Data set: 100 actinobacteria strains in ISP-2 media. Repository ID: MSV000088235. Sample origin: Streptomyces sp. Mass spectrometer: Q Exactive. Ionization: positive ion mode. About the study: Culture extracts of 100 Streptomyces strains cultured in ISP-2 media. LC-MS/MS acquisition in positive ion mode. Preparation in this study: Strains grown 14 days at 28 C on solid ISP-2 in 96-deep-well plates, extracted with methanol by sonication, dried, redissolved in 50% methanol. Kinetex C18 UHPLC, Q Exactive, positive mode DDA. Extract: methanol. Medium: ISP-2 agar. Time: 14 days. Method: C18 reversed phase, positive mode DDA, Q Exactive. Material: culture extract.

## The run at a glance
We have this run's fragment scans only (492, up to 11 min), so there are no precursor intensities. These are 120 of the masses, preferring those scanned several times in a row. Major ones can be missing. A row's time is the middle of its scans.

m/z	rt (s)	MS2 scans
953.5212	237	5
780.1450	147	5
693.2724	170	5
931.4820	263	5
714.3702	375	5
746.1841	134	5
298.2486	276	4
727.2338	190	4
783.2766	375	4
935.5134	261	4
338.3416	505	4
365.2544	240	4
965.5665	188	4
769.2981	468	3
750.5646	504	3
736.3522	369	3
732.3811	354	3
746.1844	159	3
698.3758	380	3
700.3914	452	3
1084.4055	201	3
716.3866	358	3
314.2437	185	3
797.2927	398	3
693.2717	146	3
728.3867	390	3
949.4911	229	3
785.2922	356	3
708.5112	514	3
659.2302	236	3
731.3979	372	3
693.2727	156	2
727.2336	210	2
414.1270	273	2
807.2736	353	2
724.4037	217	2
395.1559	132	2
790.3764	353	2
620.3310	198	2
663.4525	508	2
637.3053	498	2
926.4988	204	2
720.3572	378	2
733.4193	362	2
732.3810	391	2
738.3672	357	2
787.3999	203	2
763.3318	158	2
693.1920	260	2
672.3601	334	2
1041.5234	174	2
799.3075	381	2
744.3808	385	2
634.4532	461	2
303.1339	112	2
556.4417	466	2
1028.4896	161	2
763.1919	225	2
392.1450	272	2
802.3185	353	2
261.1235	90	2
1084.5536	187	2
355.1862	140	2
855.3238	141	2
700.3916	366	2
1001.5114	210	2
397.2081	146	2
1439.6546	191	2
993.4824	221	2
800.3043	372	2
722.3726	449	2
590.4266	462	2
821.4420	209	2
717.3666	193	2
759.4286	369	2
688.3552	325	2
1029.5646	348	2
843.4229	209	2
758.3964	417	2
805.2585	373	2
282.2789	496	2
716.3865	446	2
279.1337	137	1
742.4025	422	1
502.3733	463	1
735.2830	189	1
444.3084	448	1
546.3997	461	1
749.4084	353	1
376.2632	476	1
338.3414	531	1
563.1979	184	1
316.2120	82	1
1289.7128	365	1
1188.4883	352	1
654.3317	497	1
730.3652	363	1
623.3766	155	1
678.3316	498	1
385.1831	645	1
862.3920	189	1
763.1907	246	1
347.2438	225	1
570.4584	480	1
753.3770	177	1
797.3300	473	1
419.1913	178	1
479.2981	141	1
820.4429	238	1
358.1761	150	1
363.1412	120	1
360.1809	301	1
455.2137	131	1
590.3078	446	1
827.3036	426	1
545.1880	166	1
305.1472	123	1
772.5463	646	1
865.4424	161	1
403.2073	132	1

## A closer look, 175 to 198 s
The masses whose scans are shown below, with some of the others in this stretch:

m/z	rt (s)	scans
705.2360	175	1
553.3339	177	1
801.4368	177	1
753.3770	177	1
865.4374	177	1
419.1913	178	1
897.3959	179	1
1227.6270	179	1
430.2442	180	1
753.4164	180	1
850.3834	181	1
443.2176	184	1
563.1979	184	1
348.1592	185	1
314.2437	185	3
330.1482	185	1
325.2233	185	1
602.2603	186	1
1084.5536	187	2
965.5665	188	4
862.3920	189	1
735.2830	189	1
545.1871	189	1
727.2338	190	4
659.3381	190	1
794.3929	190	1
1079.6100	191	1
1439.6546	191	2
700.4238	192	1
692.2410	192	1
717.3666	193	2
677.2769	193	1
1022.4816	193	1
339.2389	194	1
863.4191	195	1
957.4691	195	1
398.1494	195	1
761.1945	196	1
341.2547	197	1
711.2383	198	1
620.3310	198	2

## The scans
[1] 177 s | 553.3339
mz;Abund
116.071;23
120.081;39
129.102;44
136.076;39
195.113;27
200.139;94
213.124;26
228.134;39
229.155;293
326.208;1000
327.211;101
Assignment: C26H45N6O7+; most likely C26H44N6O7 as [M+H]+. No structure assigned. (p = 0.96). Likely class: Polypeptides.
Fragment ions:
  129.102: C6H13N2O+
  200.139: C9H18N3O2+
  229.155: C11H21N2O3+
  326.208: C16H28N3O4+

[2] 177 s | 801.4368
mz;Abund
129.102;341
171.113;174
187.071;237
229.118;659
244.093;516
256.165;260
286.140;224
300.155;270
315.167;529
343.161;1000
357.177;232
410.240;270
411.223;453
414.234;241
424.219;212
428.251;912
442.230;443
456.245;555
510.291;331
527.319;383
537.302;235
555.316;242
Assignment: Fragments with one fitting formula: 171.113 C8H15N2O2+.

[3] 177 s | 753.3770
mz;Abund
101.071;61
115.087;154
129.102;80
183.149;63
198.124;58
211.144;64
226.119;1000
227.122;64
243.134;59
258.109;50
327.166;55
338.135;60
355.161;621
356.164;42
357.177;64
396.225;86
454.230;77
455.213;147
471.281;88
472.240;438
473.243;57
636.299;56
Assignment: C33H53N8O12+; most likely C33H52N8O12 as [M+H]+. No structure assigned. (p = 0.77).
Fragment ions:
  101.071: C4H9N2O+
  115.087: C5H11N2O+
  129.102: C6H13N2O+
  183.149: C10H19N2O+
  198.124: C9H16N3O2+
  211.144: C11H19N2O2+
  226.119: C10H16N3O3+

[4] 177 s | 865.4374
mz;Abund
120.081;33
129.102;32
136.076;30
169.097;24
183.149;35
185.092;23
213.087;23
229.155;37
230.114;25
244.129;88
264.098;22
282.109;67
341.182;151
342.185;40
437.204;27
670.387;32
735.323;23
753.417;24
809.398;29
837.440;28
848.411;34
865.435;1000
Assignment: Losses from the precursor: NH3 to 848.411, CO to 837.440. Fragments with one fitting formula: 136.076 C8H10NO+, 120.081 C8H10N+. Often a marker: 136.076 (tyrosine immonium), 120.081 (phenylalanine immonium); isomers are possible.

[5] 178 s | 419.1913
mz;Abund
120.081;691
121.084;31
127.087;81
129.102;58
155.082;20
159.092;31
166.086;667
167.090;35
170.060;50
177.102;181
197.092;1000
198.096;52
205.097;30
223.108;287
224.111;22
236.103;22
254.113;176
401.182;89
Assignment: C20H27N4O6+; most likely C20H26N4O6 as [M+H]+. No structure assigned. (p = 0.96).
Fragment ions:
  120.081: C8H10N+
  127.087: C6H11N2O+
  129.102: C6H13N2O+
  166.086: C9H12NO2+
  170.060: C11H8NO+
  177.102: C10H13N2O+
  197.092: C9H13N2O3+
  223.108: C11H15N2O3+
  254.113: C11H16N3O4+
  401.182: C20H25N4O5+ loss of H2O

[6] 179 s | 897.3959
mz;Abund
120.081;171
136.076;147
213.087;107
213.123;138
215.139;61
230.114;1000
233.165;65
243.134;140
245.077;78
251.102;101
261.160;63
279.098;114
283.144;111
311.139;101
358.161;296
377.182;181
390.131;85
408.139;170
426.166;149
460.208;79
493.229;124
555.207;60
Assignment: Fragments with one fitting formula: 136.076 C8H10NO+, 120.081 C8H10N+. Often a marker: 120.081 (phenylalanine immonium); isomers are possible.

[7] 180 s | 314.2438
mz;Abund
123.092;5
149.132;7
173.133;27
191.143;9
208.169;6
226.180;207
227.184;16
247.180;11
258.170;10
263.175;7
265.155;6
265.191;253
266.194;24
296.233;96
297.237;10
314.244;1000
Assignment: Formula only (level 4): C16H31N3O3, [M+H]+.
Fragment ions:
  173.133: C13H17+
  226.180: C13H24NO2+ loss of C3H8N2O
  247.180: C15H23N2O+
  265.191: C15H25N2O2+
  296.233: C16H30N3O2+ loss of H2O
  314.244: C16H32N3O3+ (precursor)

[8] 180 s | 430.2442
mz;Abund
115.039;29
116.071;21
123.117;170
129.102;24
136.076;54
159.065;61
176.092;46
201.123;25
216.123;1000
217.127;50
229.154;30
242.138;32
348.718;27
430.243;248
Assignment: [M+H]+ of C21H35NO8, probably COC(=O)CCC(=O)OCCN1C(C)(C)CC(OC(=O)CCC(=O)OC)CC1(C)C. (p = 0.76). Likely class: Carboxylic acids and derivatives.
Fragment ions:
  123.117: C9H15+
  136.076: C8H10NO+
  159.065: C7H11O4+ (piece *CCOC(=O)CCC(=O)OC)
  176.092: C7H14NO4+
  216.123: C10H18NO4+
  430.243: C21H36NO8+ (precursor)
Candidates for C21H35NO8 [M+H]+, with the chance of each:
  COC(=O)CCC(=O)OCCN1C(C)(C)CC(OC(=O)CCC(=O)OC)CC1(C)C 0.76
  not listed 0.24

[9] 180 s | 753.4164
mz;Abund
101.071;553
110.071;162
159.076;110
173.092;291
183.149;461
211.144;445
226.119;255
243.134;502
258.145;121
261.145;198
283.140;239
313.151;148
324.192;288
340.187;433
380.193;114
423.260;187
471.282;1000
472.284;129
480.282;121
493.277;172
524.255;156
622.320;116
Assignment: Fragments with one fitting formula: 173.092 C7H13N2O3+, 159.076 C6H11N2O3+, 101.071 C4H9N2O+.

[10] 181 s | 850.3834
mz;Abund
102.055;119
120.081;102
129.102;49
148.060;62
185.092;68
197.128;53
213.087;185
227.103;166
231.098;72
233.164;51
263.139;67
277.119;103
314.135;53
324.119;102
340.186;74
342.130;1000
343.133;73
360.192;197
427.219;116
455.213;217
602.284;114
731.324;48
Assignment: Fragments with one fitting formula: 120.081 C8H10N+, 102.055 C4H8NO2+.

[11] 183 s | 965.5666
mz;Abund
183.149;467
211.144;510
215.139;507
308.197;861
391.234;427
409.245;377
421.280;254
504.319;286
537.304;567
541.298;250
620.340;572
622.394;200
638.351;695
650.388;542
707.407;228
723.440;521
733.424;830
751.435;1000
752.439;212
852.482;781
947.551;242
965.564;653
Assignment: C45H77N10O13+; most likely C45H76N10O13 as [M+H]+. No structure assigned. (p = 0.85). Likely class: Polypeptides.
Fragment ions:
  183.149: C10H19N2O+
  211.144: C11H19N2O2+
  215.139: C10H19N2O3+
  308.197: C16H26N3O3+
  947.551: C45H75N10O12+ loss of H2O
  965.564: C45H77N10O13+ (precursor)
Candidates for C45H76N10O13 [M+H]+, with the chance of each:
  CCC(C)C(N)C(=O)N1CCCC1C(=O)N1CCCC1C(=O)NC(CC(C)C)C(=O)NC(C(=O)NC(CCC(N)=O)C(=O)NC(C(=O)N1CCCC1C(=O)NC(C(=O)O)C(C)C)C(C)O)C(C)O 0.51
  not listed 0.49

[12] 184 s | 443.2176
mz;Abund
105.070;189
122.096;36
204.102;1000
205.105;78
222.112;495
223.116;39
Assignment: The ion is C24H31N2O6+. (p = 1.00).
Fragment ions:
  105.070: C8H9+
  204.102: C12H14NO2+
  222.112: C12H16NO3+

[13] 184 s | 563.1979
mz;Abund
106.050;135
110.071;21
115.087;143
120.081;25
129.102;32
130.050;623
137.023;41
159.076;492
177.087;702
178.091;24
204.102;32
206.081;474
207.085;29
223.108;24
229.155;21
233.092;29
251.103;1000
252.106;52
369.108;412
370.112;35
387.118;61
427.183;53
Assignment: Fragments with one fitting formula: 159.076 C6H11N2O3+, 130.050 C5H8NO3+, 115.087 C5H11N2O+, 106.050 C3H8NO3+.

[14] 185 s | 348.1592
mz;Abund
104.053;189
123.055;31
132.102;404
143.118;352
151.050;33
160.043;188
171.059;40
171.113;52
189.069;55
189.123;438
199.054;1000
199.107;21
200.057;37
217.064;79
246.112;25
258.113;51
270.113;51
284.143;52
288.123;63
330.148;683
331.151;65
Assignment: Tentative composition C14H26N3O5S+. (p = 0.88).
Fragment ions:
  104.053: C4H10NS+
  132.102: C6H14NO2+
  143.118: C7H15N2O+
  160.043: C6H10NO2S+
  171.113: C8H15N2O2+
  189.069: C7H13N2O2S+
  189.123: C8H17N2O3+
  199.054: C8H11N2O2S+
  217.064: C8H13N2O3S+
  258.113: C7H20N3O5S+ loss of C7H6
  270.113: C8H20N3O5S+ loss of C6H6
  284.143: C13H22N3O2S+ loss of CH2O2 + H2O
  330.148: C14H24N3O4S+ loss of H2O
Candidates for C14H25N3O5S [M+H]+, with the chance of each:
  CCC(C)C(NC(=O)CNC(=O)C(CCSC)NC=O)C(=O)O (in silico) 0.10
  CCC(C)C(NC(=O)C(CS)NC(=O)C1NCCC1O)C(=O)O (in silico) 0.03
  not listed 0.87

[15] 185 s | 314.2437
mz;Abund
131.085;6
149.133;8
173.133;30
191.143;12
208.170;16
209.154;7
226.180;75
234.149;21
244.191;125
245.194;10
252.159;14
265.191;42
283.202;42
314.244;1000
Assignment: Losses from the precursor: CH5N to 283.202. Ranked ion formulas (unconfirmed): C16H32N3O3+ 0.76. Top candidate: [M+H]+ of C16H31N3O3. Under C16H32N3O3+: assigned ions: 283.202 C15H27N2O3+, 265.191 C15H25N2O2+, 244.191 C13H26NO3+, 226.180 C13H24NO2+, 209.154 C13H21O2+, 208.170 C13H22NO+, 191.143 C13H19O+, 173.133 C13H17+, 149.133 C11H17+, 131.085 C10H11+.

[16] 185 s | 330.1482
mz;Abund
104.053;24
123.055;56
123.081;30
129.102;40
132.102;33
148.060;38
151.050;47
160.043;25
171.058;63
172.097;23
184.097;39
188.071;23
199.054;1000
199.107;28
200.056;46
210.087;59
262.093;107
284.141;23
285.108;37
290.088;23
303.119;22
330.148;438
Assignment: Tentative composition C14H24N3O4S+. (p = 0.54).
Fragment ions:
  123.055: C6H7N2O+
  151.050: C7H7N2O2+
  171.058: C7H11N2OS+
  199.054: C8H11N2O2S+
  210.087: C9H12N3O3+
  330.148: C14H24N3O4S+ (precursor)

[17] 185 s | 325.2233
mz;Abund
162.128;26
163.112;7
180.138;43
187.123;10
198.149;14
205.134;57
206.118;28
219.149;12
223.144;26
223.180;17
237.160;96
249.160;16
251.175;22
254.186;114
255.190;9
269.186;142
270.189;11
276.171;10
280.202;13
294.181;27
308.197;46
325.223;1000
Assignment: C16H29N4O3+; most likely C16H28N4O3 as [M+H]+. No structure assigned. (p = 0.78).
Fragment ions:
  162.128: C11H16N+
  163.112: C11H15O+
  180.138: C11H18NO+
  198.149: C11H20NO2+
  205.134: C12H17N2O+
  206.118: C12H16NO2+
  219.149: C13H19N2O+
  223.144: C12H19N2O2+
  223.180: C13H23N2O+
  237.160: C13H21N2O2+ loss of C3H8N2O
  249.160: C14H21N2O2+ loss of C2H8N2O
  251.175: C14H23N2O2+ loss of C2H6N2O
  254.186: C13H24N3O2+ loss of C3H5NO
  269.186: C14H25N2O3+ loss of C2H4N2
  276.171: C15H22N3O2+
  280.202: C15H26N3O2+ loss of CH3NO
  294.181: C15H24N3O3+ loss of CH5N
  308.197: C16H26N3O3+ loss of NH3
  325.223: C16H29N4O3+ (precursor)

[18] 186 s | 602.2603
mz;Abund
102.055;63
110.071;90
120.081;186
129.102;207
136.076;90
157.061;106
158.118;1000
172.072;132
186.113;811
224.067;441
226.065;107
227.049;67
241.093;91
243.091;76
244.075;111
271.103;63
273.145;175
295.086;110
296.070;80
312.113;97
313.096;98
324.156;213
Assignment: Fragments with one fitting formula: 158.118 C8H16NO2+, 157.061 C6H9N2O3+, 120.081 C8H10N+, 102.055 C4H8NO2+. Often a marker: 120.081 (phenylalanine immonium); isomers are possible.

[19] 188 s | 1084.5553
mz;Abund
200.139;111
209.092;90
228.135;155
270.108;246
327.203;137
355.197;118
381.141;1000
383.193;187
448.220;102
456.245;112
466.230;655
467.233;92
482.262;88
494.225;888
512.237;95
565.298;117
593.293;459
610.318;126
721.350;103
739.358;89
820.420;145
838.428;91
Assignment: Unknown.

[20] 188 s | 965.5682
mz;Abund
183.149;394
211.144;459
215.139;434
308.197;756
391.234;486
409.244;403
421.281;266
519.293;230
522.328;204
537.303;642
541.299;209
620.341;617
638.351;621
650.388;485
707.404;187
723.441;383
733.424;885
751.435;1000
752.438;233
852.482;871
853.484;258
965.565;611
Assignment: Tentatively CCC(C)C(N)C(=O)N1CCCC1C(=O)N1CCCC1C(=O)NC(CC(C)C)C(=O)NC(C(=O)NC(CCC(N)=O)C(=O)NC(C(=O)N1CCCC1C(=O)NC(C(=O)O)C(C)C)C(C)O)C(C)O or a related isomer (C45H76N10O13, [M+H]+). (p = 0.50). Likely class: Polypeptides.
Fragment ions:
  183.149: C10H19N2O+
  211.144: C11H19N2O2+
  215.139: C10H19N2O3+
  308.197: C16H26N3O3+
  965.565: C45H77N10O13+ (precursor)

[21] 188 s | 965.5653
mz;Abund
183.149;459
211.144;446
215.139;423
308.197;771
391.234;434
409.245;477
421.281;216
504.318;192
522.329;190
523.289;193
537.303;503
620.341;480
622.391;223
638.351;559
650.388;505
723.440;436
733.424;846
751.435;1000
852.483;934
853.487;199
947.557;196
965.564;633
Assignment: C45H77N10O13+; most likely C45H76N10O13 as [M+H]+. No structure assigned. (p = 0.85). Likely class: Polypeptides.
Fragment ions:
  183.149: C10H19N2O+
  211.144: C11H19N2O2+
  215.139: C10H19N2O3+
  308.197: C16H26N3O3+
  947.557: C45H75N10O12+ loss of H2O
  965.564: C45H77N10O13+ (precursor)
Candidates for C45H76N10O13 [M+H]+, with the chance of each:
  CCC(C)C(N)C(=O)N1CCCC1C(=O)N1CCCC1C(=O)NC(CC(C)C)C(=O)NC(C(=O)NC(CCC(N)=O)C(=O)NC(C(=O)N1CCCC1C(=O)NC(C(=O)O)C(C)C)C(C)O)C(C)O 0.51
  not listed 0.49

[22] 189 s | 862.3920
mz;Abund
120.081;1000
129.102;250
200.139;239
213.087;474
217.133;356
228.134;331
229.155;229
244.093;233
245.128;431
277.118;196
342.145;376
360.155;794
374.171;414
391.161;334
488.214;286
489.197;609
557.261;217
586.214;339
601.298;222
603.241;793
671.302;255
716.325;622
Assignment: Fragments with one fitting formula: 120.081 C8H10N+. Often a marker: 120.081 (phenylalanine immonium); isomers are possible.

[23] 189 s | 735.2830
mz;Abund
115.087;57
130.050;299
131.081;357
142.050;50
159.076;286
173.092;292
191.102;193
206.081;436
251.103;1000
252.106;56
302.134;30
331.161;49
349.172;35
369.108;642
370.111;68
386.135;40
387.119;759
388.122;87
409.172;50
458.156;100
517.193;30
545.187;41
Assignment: Fragments with one fitting formula: 173.092 C7H13N2O3+, 159.076 C6H11N2O3+, 131.081 C5H11N2O2+, 130.050 C5H8NO3+, 115.087 C5H11N2O+. Ranked ion formulas (unconfirmed): C31H47N2O18+ 0.14.

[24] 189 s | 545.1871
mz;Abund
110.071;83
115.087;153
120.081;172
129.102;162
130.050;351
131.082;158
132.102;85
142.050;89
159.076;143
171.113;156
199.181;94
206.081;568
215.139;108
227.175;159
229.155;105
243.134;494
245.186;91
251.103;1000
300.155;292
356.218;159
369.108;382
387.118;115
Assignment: Fragments with one fitting formula: 159.076 C6H11N2O3+, 142.050 C6H8NO3+, 131.082 C5H11N2O2+, 130.050 C5H8NO3+, 120.081 C8H10N+, 115.087 C5H11N2O+. Often a marker: 120.081 (phenylalanine immonium); isomers are possible.

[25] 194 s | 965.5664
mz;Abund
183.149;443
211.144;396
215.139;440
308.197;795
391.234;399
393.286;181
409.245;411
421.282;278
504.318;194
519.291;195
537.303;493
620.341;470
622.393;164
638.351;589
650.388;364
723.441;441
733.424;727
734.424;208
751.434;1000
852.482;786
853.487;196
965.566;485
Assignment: C45H77N10O13+; most likely C45H76N10O13 as [M+H]+. No structure assigned. (p = 0.85). Likely class: Polypeptides.
Fragment ions:
  183.149: C10H19N2O+
  211.144: C11H19N2O2+
  215.139: C10H19N2O3+
  308.197: C16H26N3O3+
  965.566: C45H77N10O13+ (precursor)
Candidates for C45H76N10O13 [M+H]+, with the chance of each:
  CCC(C)C(N)C(=O)N1CCCC1C(=O)N1CCCC1C(=O)NC(CC(C)C)C(=O)NC(C(=O)NC(CCC(N)=O)C(=O)NC(C(=O)N1CCCC1C(=O)NC(C(=O)O)C(C)C)C(C)O)C(C)O 0.51
  not listed 0.49

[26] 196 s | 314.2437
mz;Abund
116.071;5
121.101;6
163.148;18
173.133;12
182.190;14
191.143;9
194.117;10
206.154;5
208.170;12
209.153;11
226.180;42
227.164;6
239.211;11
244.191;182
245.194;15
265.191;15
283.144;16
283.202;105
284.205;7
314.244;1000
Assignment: Tentative composition C16H32N3O3+. This ion alone may not settle the call. (p = 0.69).
Fragment ions:
  163.148: C12H19+
  173.133: C13H17+
  182.190: C12H24N+
  191.143: C13H19O+
  208.170: C13H22NO+
  209.153: C13H21O2+
  226.180: C13H24NO2+ loss of C3H8N2O
  239.211: C14H27N2O+ loss of C2H5NO2
  244.191: C13H26NO3+ loss of C3H6N2
  265.191: C15H25N2O2+
  283.202: C15H27N2O3+ loss of CH5N
  314.244: C16H32N3O3+ (precursor)

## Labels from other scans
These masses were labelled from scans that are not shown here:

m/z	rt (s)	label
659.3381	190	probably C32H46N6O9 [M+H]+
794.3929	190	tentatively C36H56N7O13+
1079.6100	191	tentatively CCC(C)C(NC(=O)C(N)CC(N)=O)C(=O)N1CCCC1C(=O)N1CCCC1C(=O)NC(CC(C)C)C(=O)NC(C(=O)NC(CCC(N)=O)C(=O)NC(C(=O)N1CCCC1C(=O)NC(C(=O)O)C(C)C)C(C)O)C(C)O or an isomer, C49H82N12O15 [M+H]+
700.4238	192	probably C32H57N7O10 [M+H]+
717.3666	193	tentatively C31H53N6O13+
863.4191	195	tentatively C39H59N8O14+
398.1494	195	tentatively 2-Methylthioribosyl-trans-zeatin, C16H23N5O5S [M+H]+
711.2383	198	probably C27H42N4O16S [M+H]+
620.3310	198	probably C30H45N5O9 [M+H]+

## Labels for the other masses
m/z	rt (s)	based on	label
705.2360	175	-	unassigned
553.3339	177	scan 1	probably C26H44N6O7 [M+H]+
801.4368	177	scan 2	unassigned
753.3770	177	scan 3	probably C33H52N8O12 [M+H]+
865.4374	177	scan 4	unassigned
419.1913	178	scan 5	probably C20H26N4O6 [M+H]+
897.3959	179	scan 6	unassigned
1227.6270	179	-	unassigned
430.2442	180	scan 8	likely COC(=O)CCC(=O)OCCN1C(C)(C)CC(OC(=O)CCC(=O)OC)CC1(C)C, C21H35NO8 [M+H]+, usually a lab contaminant
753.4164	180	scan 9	unassigned
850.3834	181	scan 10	unassigned
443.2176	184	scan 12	C24H31N2O6+
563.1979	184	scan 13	unassigned
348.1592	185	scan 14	tentatively C14H26N3O5S+
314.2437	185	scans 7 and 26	probably C16H31N3O3 [M+H]+
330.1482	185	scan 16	tentatively C14H24N3O4S+
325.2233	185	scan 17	probably C16H28N4O3 [M+H]+
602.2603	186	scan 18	unassigned
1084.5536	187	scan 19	unassigned
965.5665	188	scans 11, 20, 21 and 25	tentatively CCC(C)C(N)C(=O)N1CCCC1C(=O)N1CCCC1C(=O)NC(CC(C)C)C(=O)NC(C(=O)NC(CCC(N)=O)C(=O)NC(C(=O)N1CCCC1C(=O)NC(C(=O)O)C(C)C)C(C)O)C(C)O or an isomer, C45H76N10O13 [M+H]+
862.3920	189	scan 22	unassigned
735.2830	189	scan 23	unassigned
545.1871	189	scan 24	unassigned
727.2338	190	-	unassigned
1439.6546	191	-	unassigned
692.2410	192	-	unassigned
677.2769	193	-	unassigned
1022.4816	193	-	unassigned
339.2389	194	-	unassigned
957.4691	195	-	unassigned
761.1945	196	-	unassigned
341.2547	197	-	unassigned